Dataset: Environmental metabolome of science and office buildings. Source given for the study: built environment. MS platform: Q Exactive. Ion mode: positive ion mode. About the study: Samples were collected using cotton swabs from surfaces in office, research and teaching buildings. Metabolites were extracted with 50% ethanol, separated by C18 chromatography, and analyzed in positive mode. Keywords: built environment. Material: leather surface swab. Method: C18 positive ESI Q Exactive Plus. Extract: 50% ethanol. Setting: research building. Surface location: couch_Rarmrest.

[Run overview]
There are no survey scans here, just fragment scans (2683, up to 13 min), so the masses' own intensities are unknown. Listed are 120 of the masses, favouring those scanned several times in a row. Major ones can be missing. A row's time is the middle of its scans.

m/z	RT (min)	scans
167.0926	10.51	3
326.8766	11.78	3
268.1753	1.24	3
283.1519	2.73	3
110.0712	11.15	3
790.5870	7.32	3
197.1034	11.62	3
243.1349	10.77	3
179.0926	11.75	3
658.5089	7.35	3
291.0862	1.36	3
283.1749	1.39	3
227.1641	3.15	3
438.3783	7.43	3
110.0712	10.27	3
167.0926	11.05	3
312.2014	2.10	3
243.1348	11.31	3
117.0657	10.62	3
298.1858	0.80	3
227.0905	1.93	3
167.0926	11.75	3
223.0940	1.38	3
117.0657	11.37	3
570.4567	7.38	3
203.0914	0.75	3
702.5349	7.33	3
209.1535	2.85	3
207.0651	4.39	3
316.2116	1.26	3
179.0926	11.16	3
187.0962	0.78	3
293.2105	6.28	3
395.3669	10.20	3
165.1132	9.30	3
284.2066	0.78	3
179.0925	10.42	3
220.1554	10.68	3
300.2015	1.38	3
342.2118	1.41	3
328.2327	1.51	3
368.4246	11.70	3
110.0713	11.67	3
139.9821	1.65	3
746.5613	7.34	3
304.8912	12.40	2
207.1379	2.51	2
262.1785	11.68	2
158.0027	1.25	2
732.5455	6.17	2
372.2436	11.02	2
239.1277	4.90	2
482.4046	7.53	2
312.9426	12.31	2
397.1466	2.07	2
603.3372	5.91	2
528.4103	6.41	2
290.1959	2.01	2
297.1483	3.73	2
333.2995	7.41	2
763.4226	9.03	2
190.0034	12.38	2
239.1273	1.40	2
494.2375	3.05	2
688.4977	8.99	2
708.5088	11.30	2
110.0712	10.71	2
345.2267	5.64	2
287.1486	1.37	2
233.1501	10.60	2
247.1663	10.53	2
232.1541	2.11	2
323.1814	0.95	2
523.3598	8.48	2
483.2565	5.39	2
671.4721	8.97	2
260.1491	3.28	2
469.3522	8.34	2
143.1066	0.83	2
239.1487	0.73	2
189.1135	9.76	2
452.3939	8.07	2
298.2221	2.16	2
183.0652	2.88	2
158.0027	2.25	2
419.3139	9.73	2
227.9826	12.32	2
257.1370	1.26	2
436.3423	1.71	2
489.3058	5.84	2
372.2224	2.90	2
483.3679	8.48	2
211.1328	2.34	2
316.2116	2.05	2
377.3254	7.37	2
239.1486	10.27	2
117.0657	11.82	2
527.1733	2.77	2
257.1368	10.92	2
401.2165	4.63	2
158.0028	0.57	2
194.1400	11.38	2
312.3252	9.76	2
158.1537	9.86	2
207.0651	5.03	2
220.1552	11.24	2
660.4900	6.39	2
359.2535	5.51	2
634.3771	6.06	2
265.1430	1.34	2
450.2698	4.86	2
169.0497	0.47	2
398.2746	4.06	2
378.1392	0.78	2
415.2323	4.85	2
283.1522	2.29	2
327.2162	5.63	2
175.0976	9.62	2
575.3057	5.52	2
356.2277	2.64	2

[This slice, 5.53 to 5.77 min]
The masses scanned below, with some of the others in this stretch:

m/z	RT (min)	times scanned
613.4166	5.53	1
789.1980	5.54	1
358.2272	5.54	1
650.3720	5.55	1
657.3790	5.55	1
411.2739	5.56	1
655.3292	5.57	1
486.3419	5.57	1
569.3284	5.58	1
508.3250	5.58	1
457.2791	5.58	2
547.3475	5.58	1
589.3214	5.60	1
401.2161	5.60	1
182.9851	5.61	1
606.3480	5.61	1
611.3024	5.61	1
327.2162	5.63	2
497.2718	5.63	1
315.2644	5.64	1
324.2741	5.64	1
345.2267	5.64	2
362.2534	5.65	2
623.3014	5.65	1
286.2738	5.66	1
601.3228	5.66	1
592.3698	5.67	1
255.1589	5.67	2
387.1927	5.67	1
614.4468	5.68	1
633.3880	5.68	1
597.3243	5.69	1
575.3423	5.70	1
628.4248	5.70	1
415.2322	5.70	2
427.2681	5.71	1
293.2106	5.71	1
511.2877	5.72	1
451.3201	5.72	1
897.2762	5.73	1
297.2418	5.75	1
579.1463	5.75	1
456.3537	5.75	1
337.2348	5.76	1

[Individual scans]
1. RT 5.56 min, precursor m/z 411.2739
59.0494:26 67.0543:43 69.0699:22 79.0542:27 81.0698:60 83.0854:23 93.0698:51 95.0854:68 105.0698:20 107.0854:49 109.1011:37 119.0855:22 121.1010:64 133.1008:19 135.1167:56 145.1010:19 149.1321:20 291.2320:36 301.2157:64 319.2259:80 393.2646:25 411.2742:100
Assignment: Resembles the [M+H]+ spectrum of MG 18:3 (m/z 353.2686); the precursor differs by +C2H2O2. So [M+H]+ of C23H38O6. The scaffold is a hypothesis.
Annotated peaks: 411.2742 precursor; 319.2259 C20H31O3+ loss of C3H8O3; 301.2157 C20H29O2+; 291.2320 C19H31O2+ loss of C4H8O4; 149.1321 C11H17+; 145.1010 C11H13+; 135.1167 C10H15+; 133.1008 C10H13+; 121.1010 C9H13+; 119.0855 C9H11+; 109.1011 C8H13+; 107.0854 C8H11+; 105.0698 C8H9+; 95.0854 C7H11+; 93.0698 C7H9+; 83.0854 C6H11+; 81.0698 C6H9+; 79.0542 C6H7+; 69.0699 C5H9+; 67.0543 C5H7+; 59.0494 C3H7O+

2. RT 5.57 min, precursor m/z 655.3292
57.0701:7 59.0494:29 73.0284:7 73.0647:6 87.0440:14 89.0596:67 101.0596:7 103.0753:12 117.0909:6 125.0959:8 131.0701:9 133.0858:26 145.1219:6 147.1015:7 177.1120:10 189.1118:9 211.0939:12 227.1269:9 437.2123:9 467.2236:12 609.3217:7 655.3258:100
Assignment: Ion formula probably C31H52NaO13+.
Annotated peaks: 655.3258 precursor; 609.3217 C30H50NaO11+ loss of CH2O2; 467.2236 C22H36NaO9+ loss of C9H16O4; 227.1269 C12H19O4+; 211.0939 C9H16NaO4+; 189.1118 C9H17O4+; 177.1120 C8H17O4+; 147.1015 C7H15O3+; 145.1219 C8H17O2+; 133.0858 C6H13O3+; 131.0701 C6H11O3+; 125.0959 C8H13O+; 117.0909 C6H13O2+; 103.0753 C5H11O2+; 101.0596 C5H9O2+; 89.0596 C4H9O2+; 87.0440 C4H7O2+; 73.0647 C4H9O+; 73.0284 C3H5O2+; 59.0494 C3H7O+; 57.0701 C4H9+

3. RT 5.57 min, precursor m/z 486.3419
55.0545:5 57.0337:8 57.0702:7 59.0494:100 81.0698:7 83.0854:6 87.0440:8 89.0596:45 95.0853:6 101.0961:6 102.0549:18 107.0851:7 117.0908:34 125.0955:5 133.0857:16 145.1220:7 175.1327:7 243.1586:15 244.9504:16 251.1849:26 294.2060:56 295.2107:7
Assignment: Ion formula probably C26H48NO7+. (p = 0.82).
Annotated peaks: 294.2060 C17H28NO3+ loss of C9H20O4; 251.1849 C12H27O5+; 243.1586 C13H23O4+; 175.1327 C9H19O3+; 145.1220 C8H17O2+; 125.0955 C8H13O+; 117.0908 C6H13O2+; 107.0851 C8H11+; 102.0549 C4H8NO2+; 101.0961 C6H13O+; 95.0853 C7H11+; 87.0440 C4H7O2+; 83.0854 C6H11+; 81.0698 C6H9+; 59.0494 C3H7O+; 57.0702 C4H9+; 57.0337 C3H5O+; 55.0545 C4H7+

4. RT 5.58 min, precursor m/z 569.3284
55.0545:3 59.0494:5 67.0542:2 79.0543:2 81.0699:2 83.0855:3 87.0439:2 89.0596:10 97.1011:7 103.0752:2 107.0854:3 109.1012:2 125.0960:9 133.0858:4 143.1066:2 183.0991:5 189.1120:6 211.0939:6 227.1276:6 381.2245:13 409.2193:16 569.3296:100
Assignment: Ion formula probably C28H50NaO10+.
Annotated peaks: 569.3296 precursor; 409.2193 C20H34NaO7+ loss of C8H16O3; 381.2245 C19H34NaO6+ loss of C9H16O4; 227.1276 C12H19O4+; 211.0939 C9H16NaO4+; 189.1120 C9H17O4+; 183.0991 C8H16NaO3+; 143.1066 C8H15O2+; 133.0858 C6H13O3+; 125.0960 C8H13O+; 109.1012 C8H13+; 107.0854 C8H11+; 103.0752 C5H11O2+; 97.1011 C7H13+; 89.0596 C4H9O2+; 87.0439 C4H7O2+; 83.0855 C6H11+; 81.0699 C6H9+; 79.0543 C6H7+; 67.0542 C5H7+; 59.0494 C3H7O+; 55.0545 C4H7+

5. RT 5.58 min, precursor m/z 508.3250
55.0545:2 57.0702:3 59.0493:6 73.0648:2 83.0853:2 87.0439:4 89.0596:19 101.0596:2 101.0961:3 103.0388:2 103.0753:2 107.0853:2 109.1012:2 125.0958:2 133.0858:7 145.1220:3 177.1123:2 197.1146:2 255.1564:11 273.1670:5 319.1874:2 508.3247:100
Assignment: Fragments with one fitting formula: 145.1220 C8H17O2+, 133.0858 C6H13O3+, 125.0958 C8H13O+, 109.1012 C8H13+, 107.0853 C8H11+, 103.0753 C5H11O2+, 103.0388 C4H7O3+, 101.0961 C6H13O+, 101.0596 C5H9O2+, 89.0596 C4H9O2+, 87.0439 C4H7O2+, 83.0853 C6H11+, 73.0648 C4H9O+, 59.0493 C3H7O+, 57.0702 C4H9+, 55.0545 C4H7+. Tentative formulas, best first: C26H47NNaO7+, score 0.10. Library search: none.

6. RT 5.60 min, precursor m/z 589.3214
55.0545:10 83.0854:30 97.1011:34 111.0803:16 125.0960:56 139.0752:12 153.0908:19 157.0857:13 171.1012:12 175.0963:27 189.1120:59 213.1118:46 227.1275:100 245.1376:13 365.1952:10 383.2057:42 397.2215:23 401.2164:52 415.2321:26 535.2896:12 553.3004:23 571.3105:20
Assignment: Ion formula probably C29H49O12+.
Annotated peaks: 571.3105 C29H47O11+ loss of H2O; 553.3004 C29H45O10+ loss of 2 H2O; 535.2896 C29H43O9+ loss of 3 H2O; 415.2321 C21H35O8+ loss of C8H14O4; 401.2164 C20H33O8+ loss of C9H16O4; 397.2215 C21H33O7+ loss of C8H16O5; 383.2057 C20H31O7+; 365.1952 C20H29O6+; 245.1376 C12H21O5+; 227.1275 C12H19O4+; 213.1118 C11H17O4+; 189.1120 C9H17O4+; 175.0963 C8H15O4+; 171.1012 C9H15O3+; 157.0857 C8H13O3+; 153.0908 C9H13O2+; 139.0752 C8H11O2+; 125.0960 C8H13O+; 111.0803 C7H11O+; 97.1011 C7H13+; 83.0854 C6H11+; 55.0545 C4H7+

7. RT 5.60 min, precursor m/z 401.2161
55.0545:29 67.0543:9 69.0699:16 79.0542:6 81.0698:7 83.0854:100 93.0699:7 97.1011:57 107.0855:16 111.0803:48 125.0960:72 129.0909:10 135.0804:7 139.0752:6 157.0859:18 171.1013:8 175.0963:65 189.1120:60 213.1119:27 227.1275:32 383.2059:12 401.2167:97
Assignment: Ion formula probably C20H33O8+. (p = 0.70).
Annotated peaks: 401.2167 precursor; 383.2059 C20H31O7+ loss of H2O; 227.1275 C12H19O4+ loss of C8H14O4; 213.1119 C11H17O4+ loss of C9H16O4; 189.1120 C9H17O4+; 175.0963 C8H15O4+; 171.1013 C9H15O3+; 157.0859 C8H13O3+; 139.0752 C8H11O2+; 135.0804 C9H11O+; 129.0909 C7H13O2+; 125.0960 C8H13O+; 111.0803 C7H11O+; 107.0855 C8H11+; 97.1011 C7H13+; 93.0699 C7H9+; 83.0854 C6H11+; 81.0698 C6H9+; 79.0542 C6H7+; 69.0699 C5H9+; 67.0543 C5H7+; 55.0545 C4H7+

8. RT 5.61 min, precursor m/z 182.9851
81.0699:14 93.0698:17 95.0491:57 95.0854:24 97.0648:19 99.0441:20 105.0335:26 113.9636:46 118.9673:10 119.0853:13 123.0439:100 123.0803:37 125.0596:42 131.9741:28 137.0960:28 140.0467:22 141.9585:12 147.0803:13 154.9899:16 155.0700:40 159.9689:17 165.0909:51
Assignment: Probably not a sample metabolite as such: iron adduct ion, FeC5H7N2O2+. This scan alone may not settle the call. (p = 0.92)

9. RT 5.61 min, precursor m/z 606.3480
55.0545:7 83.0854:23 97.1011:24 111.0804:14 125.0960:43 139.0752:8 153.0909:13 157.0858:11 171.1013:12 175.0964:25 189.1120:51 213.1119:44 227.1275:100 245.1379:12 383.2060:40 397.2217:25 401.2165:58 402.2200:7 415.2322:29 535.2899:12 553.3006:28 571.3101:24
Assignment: Ion formula probably C29H52NO12+.
Annotated peaks: 571.3101 C29H47O11+ loss of H2O + NH3; 553.3006 C29H45O10+ loss of 2 H2O + NH3; 535.2899 C29H43O9+; 415.2322 C21H35O8+ loss of C8H17NO4; 401.2165 C20H33O8+; 397.2217 C21H33O7+; 383.2060 C20H31O7+; 245.1379 C12H21O5+; 227.1275 C12H19O4+; 213.1119 C11H17O4+; 189.1120 C9H17O4+; 175.0964 C8H15O4+; 171.1013 C9H15O3+; 157.0858 C8H13O3+; 153.0909 C9H13O2+; 139.0752 C8H11O2+; 125.0960 C8H13O+; 111.0804 C7H11O+; 97.1011 C7H13+; 83.0854 C6H11+; 55.0545 C4H7+

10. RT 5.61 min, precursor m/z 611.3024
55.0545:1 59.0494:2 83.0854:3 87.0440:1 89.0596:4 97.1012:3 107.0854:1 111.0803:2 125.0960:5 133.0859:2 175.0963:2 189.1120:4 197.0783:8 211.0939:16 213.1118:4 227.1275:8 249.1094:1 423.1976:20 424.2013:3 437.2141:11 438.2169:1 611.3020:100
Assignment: Ion formula probably C29H48NaO12+.
Annotated peaks: 611.3020 precursor; 437.2141 C21H34NaO8+ loss of C8H14O4; 423.1976 C20H32NaO8+ loss of C9H16O4; 249.1094 C12H18NaO4+; 227.1275 C12H19O4+; 213.1118 C11H17O4+; 211.0939 C9H16NaO4+; 197.0783 C8H14NaO4+; 189.1120 C9H17O4+; 175.0963 C8H15O4+; 133.0859 C6H13O3+; 125.0960 C8H13O+; 111.0803 C7H11O+; 107.0854 C8H11+; 97.1012 C7H13+; 89.0596 C4H9O2+; 87.0440 C4H7O2+; 83.0854 C6H11+; 59.0494 C3H7O+; 55.0545 C4H7+

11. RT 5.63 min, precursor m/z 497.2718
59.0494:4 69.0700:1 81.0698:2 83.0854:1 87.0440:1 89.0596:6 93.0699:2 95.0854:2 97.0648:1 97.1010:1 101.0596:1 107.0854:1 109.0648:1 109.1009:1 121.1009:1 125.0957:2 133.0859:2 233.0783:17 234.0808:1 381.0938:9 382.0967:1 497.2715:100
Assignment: Fragments with one fitting formula: 133.0859 C6H13O3+, 125.0957 C8H13O+, 121.1009 C9H13+, 109.1009 C8H13+, 109.0648 C7H9O+, 107.0854 C8H11+, 101.0596 C5H9O2+, 97.1010 C7H13+, 97.0648 C6H9O+, 95.0854 C7H11+, 93.0699 C7H9+, 89.0596 C4H9O2+, 87.0440 C4H7O2+, 83.0854 C6H11+, 81.0698 C6H9+, 69.0700 C5H9+, 59.0494 C3H7O+. Formula: undetermined. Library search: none.

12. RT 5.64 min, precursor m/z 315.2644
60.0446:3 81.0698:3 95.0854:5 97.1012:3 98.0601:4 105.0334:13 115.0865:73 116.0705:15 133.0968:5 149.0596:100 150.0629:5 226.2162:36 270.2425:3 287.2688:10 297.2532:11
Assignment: Ion C17H35N2O3+, likely [M+H]+ of C17H34N2O3; structure open. (p = 0.76).
Annotated peaks: 297.2532 C17H33N2O2+ loss of H2O; 287.2688 C16H35N2O2+ loss of CO; 226.2162 C14H28NO+ loss of C3H7NO2; 149.0596 C9H9O2+; 133.0968 C5H13N2O2+ loss of C12H22O; 116.0705 C5H10NO2+ loss of C12H25NO; 115.0865 C5H11N2O+; 105.0334 C7H5O+; 98.0601 C5H8NO+; 95.0854 C7H11+

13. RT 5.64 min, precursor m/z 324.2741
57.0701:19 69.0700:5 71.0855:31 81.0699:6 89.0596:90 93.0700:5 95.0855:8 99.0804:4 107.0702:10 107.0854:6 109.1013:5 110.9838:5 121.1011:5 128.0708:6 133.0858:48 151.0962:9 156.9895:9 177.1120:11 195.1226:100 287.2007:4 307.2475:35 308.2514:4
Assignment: [M+NH4]+ of C16H34O5; best candidate, uncertain: CCCCCCCCOCCOCCOCCOCCO. (p = 0.65). Likely class: Organooxygen compounds.
Ranked candidates for C16H34O5 [M+NH4]+: 65% CCCCCCCCOCCOCCOCCOCCO; 35% not listed
Annotated peaks: 307.2475 C16H35O5+ loss of NH3; 195.1226 C8H19O5+ loss of C8H19N; 177.1120 C8H17O4+; 151.0962 C6H15O4+ loss of C10H23NO; 133.0858 C6H13O3+; 121.1011 C9H13+; 109.1013 C8H13+; 107.0854 C8H11+; 107.0702 C4H11O3+; 99.0804 C6H11O+; 95.0855 C7H11+; 93.0700 C7H9+; 89.0596 C4H9O2+; 81.0699 C6H9+; 71.0855 C5H11+; 69.0700 C5H9+; 57.0701 C4H9+

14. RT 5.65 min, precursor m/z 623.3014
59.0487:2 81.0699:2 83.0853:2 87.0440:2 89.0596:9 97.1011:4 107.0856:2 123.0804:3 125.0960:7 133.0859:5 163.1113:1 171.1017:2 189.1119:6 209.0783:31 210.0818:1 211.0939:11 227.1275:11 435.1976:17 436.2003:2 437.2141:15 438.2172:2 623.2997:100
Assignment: Ion formula probably C30H48NaO12+. (p = 0.58).
Annotated peaks: 623.2997 precursor; 437.2141 C21H34NaO8+ loss of C9H14O4; 435.1976 C21H32NaO8+ loss of C9H16O4; 227.1275 C12H19O4+; 211.0939 C9H16NaO4+; 209.0783 C9H14NaO4+; 189.1119 C9H17O4+; 171.1017 C9H15O3+; 163.1113 C11H15O+; 133.0859 C6H13O3+; 125.0960 C8H13O+; 123.0804 C8H11O+; 107.0856 C8H11+; 97.1011 C7H13+; 89.0596 C4H9O2+; 87.0440 C4H7O2+; 83.0853 C6H11+; 81.0699 C6H9+; 59.0487 C3H7O+

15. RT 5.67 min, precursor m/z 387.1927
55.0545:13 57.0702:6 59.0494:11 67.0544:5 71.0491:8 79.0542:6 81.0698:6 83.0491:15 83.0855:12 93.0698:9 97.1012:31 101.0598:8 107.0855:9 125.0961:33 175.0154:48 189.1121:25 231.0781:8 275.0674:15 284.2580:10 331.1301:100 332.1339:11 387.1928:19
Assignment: Ion formula probably C21H27N2O5+. This scan alone may not settle the call.

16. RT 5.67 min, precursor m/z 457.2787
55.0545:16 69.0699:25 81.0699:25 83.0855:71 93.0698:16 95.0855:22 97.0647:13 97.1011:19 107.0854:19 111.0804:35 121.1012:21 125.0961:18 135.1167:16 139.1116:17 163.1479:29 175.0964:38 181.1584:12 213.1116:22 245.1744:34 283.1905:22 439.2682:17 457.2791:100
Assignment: Ion formula probably C24H41O8+. (p = 0.88).
Annotated peaks: 457.2791 precursor; 439.2682 C24H39O7+ loss of H2O; 283.1905 C16H27O4+ loss of C8H14O4; 245.1744 C13H25O4+; 213.1116 C11H17O4+; 181.1584 C12H21O+; 175.0964 C8H15O4+; 163.1479 C12H19+; 139.1116 C9H15O+; 135.1167 C10H15+; 125.0961 C8H13O+; 121.1012 C9H13+; 111.0804 C7H11O+; 107.0854 C8H11+; 97.1011 C7H13+; 97.0647 C6H9O+; 95.0855 C7H11+; 93.0698 C7H9+; 83.0855 C6H11+; 81.0699 C6H9+; 69.0699 C5H9+; 55.0545 C4H7+

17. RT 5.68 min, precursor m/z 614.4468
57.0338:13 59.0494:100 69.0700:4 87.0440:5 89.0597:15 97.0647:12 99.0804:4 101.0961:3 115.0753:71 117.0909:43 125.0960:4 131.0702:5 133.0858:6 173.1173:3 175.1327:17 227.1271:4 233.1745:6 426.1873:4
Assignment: Ion C30H64NO11+, likely [M+NH4]+ of C30H60O11; structure open. (p = 0.92). Likely class: Organooxygen compounds.
Ranked candidates for C30H60O11 [M+NH4]+: 16% CC(O)COC(C)COC(C)COC(C)COC(C)COC(C)COC(C)COC(C)COC(C)COCC1CO1 (in silico); 6% CC(CO)OCC(C)OCC(C)OCC(C)OCC(C)OCC(C)OCC(C)OCC(C)OCC(C)OCC1CO1 (in silico); 78% not listed
Annotated peaks: 233.1745 C12H25O4+; 175.1327 C9H19O3+; 133.0858 C6H13O3+; 131.0702 C6H11O3+; 117.0909 C6H13O2+; 115.0753 C6H11O2+; 97.0647 C6H9O+; 89.0597 C4H9O2+; 87.0440 C4H7O2+; 59.0494 C3H7O+; 57.0338 C3H5O+

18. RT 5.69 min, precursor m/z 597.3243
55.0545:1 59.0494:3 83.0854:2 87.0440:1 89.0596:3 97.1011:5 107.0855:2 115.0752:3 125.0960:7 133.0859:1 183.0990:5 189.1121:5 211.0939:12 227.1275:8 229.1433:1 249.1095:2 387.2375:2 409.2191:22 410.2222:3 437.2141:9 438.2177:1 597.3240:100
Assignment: Ion formula probably C29H50NaO11+.
Annotated peaks: 597.3240 precursor; 437.2141 C21H34NaO8+ loss of C8H16O3; 409.2191 C20H34NaO7+ loss of C9H16O4; 387.2375 C20H35O7+; 249.1095 C12H18NaO4+; 229.1433 C12H21O4+; 227.1275 C12H19O4+; 211.0939 C9H16NaO4+; 189.1121 C9H17O4+; 183.0990 C8H16NaO3+; 133.0859 C6H13O3+; 125.0960 C8H13O+; 115.0752 C6H11O2+; 107.0855 C8H11+; 97.1011 C7H13+; 89.0596 C4H9O2+; 87.0440 C4H7O2+; 83.0854 C6H11+; 59.0494 C3H7O+; 55.0545 C4H7+

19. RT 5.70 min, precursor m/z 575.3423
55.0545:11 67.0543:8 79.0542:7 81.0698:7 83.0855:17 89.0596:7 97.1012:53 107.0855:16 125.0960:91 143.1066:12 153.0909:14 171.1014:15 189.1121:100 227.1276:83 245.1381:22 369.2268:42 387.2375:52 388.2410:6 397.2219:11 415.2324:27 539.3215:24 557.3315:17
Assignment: Ion formula probably C29H51O11+.
Annotated peaks: 557.3315 C29H49O10+ loss of H2O; 539.3215 C29H47O9+ loss of 2 H2O; 415.2324 C21H35O8+ loss of C8H16O3; 397.2219 C21H33O7+ loss of C8H18O4; 387.2375 C20H35O7+ loss of C9H16O4; 369.2268 C20H33O6+; 245.1381 C12H21O5+; 227.1276 C12H19O4+; 189.1121 C9H17O4+; 171.1014 C9H15O3+; 153.0909 C9H13O2+; 143.1066 C8H15O2+; 125.0960 C8H13O+; 107.0855 C8H11+; 97.1012 C7H13+; 89.0596 C4H9O2+; 83.0855 C6H11+; 81.0698 C6H9+; 79.0542 C6H7+; 67.0543 C5H7+; 55.0545 C4H7+

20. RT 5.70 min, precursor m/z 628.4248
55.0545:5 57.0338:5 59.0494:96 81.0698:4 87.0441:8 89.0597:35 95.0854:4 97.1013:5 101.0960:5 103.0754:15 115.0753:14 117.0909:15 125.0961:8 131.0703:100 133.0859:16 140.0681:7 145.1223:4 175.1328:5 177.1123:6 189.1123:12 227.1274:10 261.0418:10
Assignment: Ion C30H62NO12+, likely [M+NH4]+ of C30H58O12; structure open. (p = 0.90).
Annotated peaks: 227.1274 C12H19O4+; 189.1123 C9H17O4+; 177.1123 C8H17O4+; 175.1328 C9H19O3+; 145.1223 C8H17O2+; 133.0859 C6H13O3+; 131.0703 C6H11O3+; 125.0961 C8H13O+; 117.0909 C6H13O2+; 115.0753 C6H11O2+; 103.0754 C5H11O2+; 101.0960 C6H13O+; 97.1013 C7H13+; 95.0854 C7H11+; 89.0597 C4H9O2+; 87.0441 C4H7O2+; 81.0698 C6H9+; 59.0494 C3H7O+; 57.0338 C3H5O+; 55.0545 C4H7+

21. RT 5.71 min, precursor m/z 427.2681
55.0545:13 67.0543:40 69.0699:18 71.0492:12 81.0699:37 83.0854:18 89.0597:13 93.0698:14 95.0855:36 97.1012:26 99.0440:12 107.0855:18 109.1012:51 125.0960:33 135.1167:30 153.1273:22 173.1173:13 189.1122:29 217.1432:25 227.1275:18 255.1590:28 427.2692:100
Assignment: Ion C23H39O7+, likely [M+H]+ of C23H38O7; structure open. (p = 0.79).
Annotated peaks: 427.2692 precursor; 255.1590 C14H23O4+ loss of C9H16O3; 227.1275 C12H19O4+; 217.1432 C11H21O4+; 189.1122 C9H17O4+; 173.1173 C9H17O3+; 153.1273 C10H17O+; 135.1167 C10H15+; 125.0960 C8H13O+; 109.1012 C8H13+; 107.0855 C8H11+; 99.0440 C5H7O2+; 97.1012 C7H13+; 95.0855 C7H11+; 93.0698 C7H9+; 89.0597 C4H9O2+; 83.0854 C6H11+; 81.0699 C6H9+; 71.0492 C4H7O+; 69.0699 C5H9+; 67.0543 C5H7+; 55.0545 C4H7+

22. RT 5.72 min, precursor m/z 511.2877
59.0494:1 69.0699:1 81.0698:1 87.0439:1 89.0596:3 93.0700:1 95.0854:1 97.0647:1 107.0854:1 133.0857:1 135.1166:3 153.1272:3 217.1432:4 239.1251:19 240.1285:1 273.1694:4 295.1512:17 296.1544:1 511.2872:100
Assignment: Ion formula probably C25H44NaO9+.
Annotated peaks: 511.2872 precursor; 295.1512 C14H24NaO5+; 273.1694 C14H25O5+; 239.1251 C11H20NaO4+; 217.1432 C11H21O4+; 153.1272 C10H17O+; 135.1166 C10H15+; 133.0857 C6H13O3+; 97.0647 C6H9O+; 89.0596 C4H9O2+; 81.0698 C6H9+; 59.0494 C3H7O+

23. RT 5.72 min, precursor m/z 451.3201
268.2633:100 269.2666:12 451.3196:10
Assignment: Ion C22H47N2O5S+, likely [M+H]+ of C22H46N2O5S; structure open. (p = 0.79).
Ranked candidates for C22H46N2O5S [M+H]+: 49% CCCCCCCCCCCCCC(=O)NCCC[N+](C)(C)CC(O)CS(=O)(=O)[O-]; 51% not listed
Annotated peaks: 451.3196 precursor; 268.2633 C17H34NO+ loss of C5H13NO4S

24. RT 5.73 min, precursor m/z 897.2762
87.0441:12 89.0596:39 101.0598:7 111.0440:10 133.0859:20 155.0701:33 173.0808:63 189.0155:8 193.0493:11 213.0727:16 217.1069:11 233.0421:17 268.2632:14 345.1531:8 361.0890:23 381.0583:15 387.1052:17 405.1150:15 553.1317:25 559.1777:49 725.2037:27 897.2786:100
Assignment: Fragments with one fitting formula: 173.0808 C8H13O4+, 155.0701 C8H11O3+, 133.0859 C6H13O3+, 111.0440 C6H7O2+, 101.0598 C5H9O2+, 89.0596 C4H9O2+, 87.0441 C4H7O2+. Formula: undetermined. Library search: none.

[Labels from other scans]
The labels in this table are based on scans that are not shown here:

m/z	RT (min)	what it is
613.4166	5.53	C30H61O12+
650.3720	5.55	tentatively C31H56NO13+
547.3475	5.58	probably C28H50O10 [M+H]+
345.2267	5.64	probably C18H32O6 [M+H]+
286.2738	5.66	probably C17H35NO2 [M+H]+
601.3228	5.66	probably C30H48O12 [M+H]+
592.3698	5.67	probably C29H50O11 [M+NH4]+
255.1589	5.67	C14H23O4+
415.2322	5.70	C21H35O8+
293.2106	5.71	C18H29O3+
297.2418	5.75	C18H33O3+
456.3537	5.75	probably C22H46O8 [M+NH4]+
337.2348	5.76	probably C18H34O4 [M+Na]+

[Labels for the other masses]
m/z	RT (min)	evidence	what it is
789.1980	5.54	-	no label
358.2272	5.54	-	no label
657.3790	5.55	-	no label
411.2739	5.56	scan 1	probably C23H38O6 [M+H]+
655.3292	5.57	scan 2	tentatively C31H52NaO13+
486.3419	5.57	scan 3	tentatively C26H48NO7+
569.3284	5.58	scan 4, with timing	probably [M+Na]+ of the molecule that gives 547.3475 (C28H50O10)
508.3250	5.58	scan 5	no label
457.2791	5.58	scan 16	tentatively C24H41O8+
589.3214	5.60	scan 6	tentatively C29H49O12+
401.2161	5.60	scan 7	tentatively C20H33O8+
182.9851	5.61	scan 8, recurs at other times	probably an iron adduct ion (perhaps background, or a peak's tail)
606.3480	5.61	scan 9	tentatively C29H52NO12+
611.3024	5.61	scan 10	tentatively C29H48NaO12+
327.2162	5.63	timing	probably [M+H-H2O]+ of the molecule that gives 345.2267 (C18H32O6)
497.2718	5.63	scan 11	no label
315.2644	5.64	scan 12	probably C17H34N2O3 [M+H]+
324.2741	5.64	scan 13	tentatively CCCCCCCCOCCOCCOCCOCCO, C16H34O5 [M+NH4]+, usually a lab contaminant
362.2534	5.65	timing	probably [M+NH4]+ of the molecule that gives 345.2267 (C18H32O6)
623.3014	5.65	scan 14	tentatively C30H48NaO12+
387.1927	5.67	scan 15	tentatively C21H27N2O5+
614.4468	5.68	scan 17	probably C30H60O11 [M+NH4]+
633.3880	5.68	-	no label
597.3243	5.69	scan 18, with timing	probably [M+Na]+ of the molecule that gives 592.3698 (C29H50O11)
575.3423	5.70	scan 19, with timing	probably [M+H]+ of the molecule that gives 592.3698 (C29H50O11)
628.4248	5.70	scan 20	probably C30H58O12 [M+NH4]+
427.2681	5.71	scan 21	probably C23H38O7 [M+H]+
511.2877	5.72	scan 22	tentatively C25H44NaO9+
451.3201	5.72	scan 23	probably C22H46N2O5S [M+H]+
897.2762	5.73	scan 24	no label
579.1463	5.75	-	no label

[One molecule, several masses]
- At 5.58 min, 2 masses probably come from one molecule, C28H50O10: 547.3475 [M+H]+ and 569.3284 [M+Na]+.
- At 5.64 min, 3 masses probably come from one molecule, C18H32O6: 345.2267 [M+H]+, 362.2534 [M+NH4]+ and 327.2162 [M+H-H2O]+.
- At 5.67 min, 3 masses probably come from one molecule, C29H50O11: 592.3698 [M+NH4]+, 575.3423 [M+H]+ and 597.3243 [M+Na]+.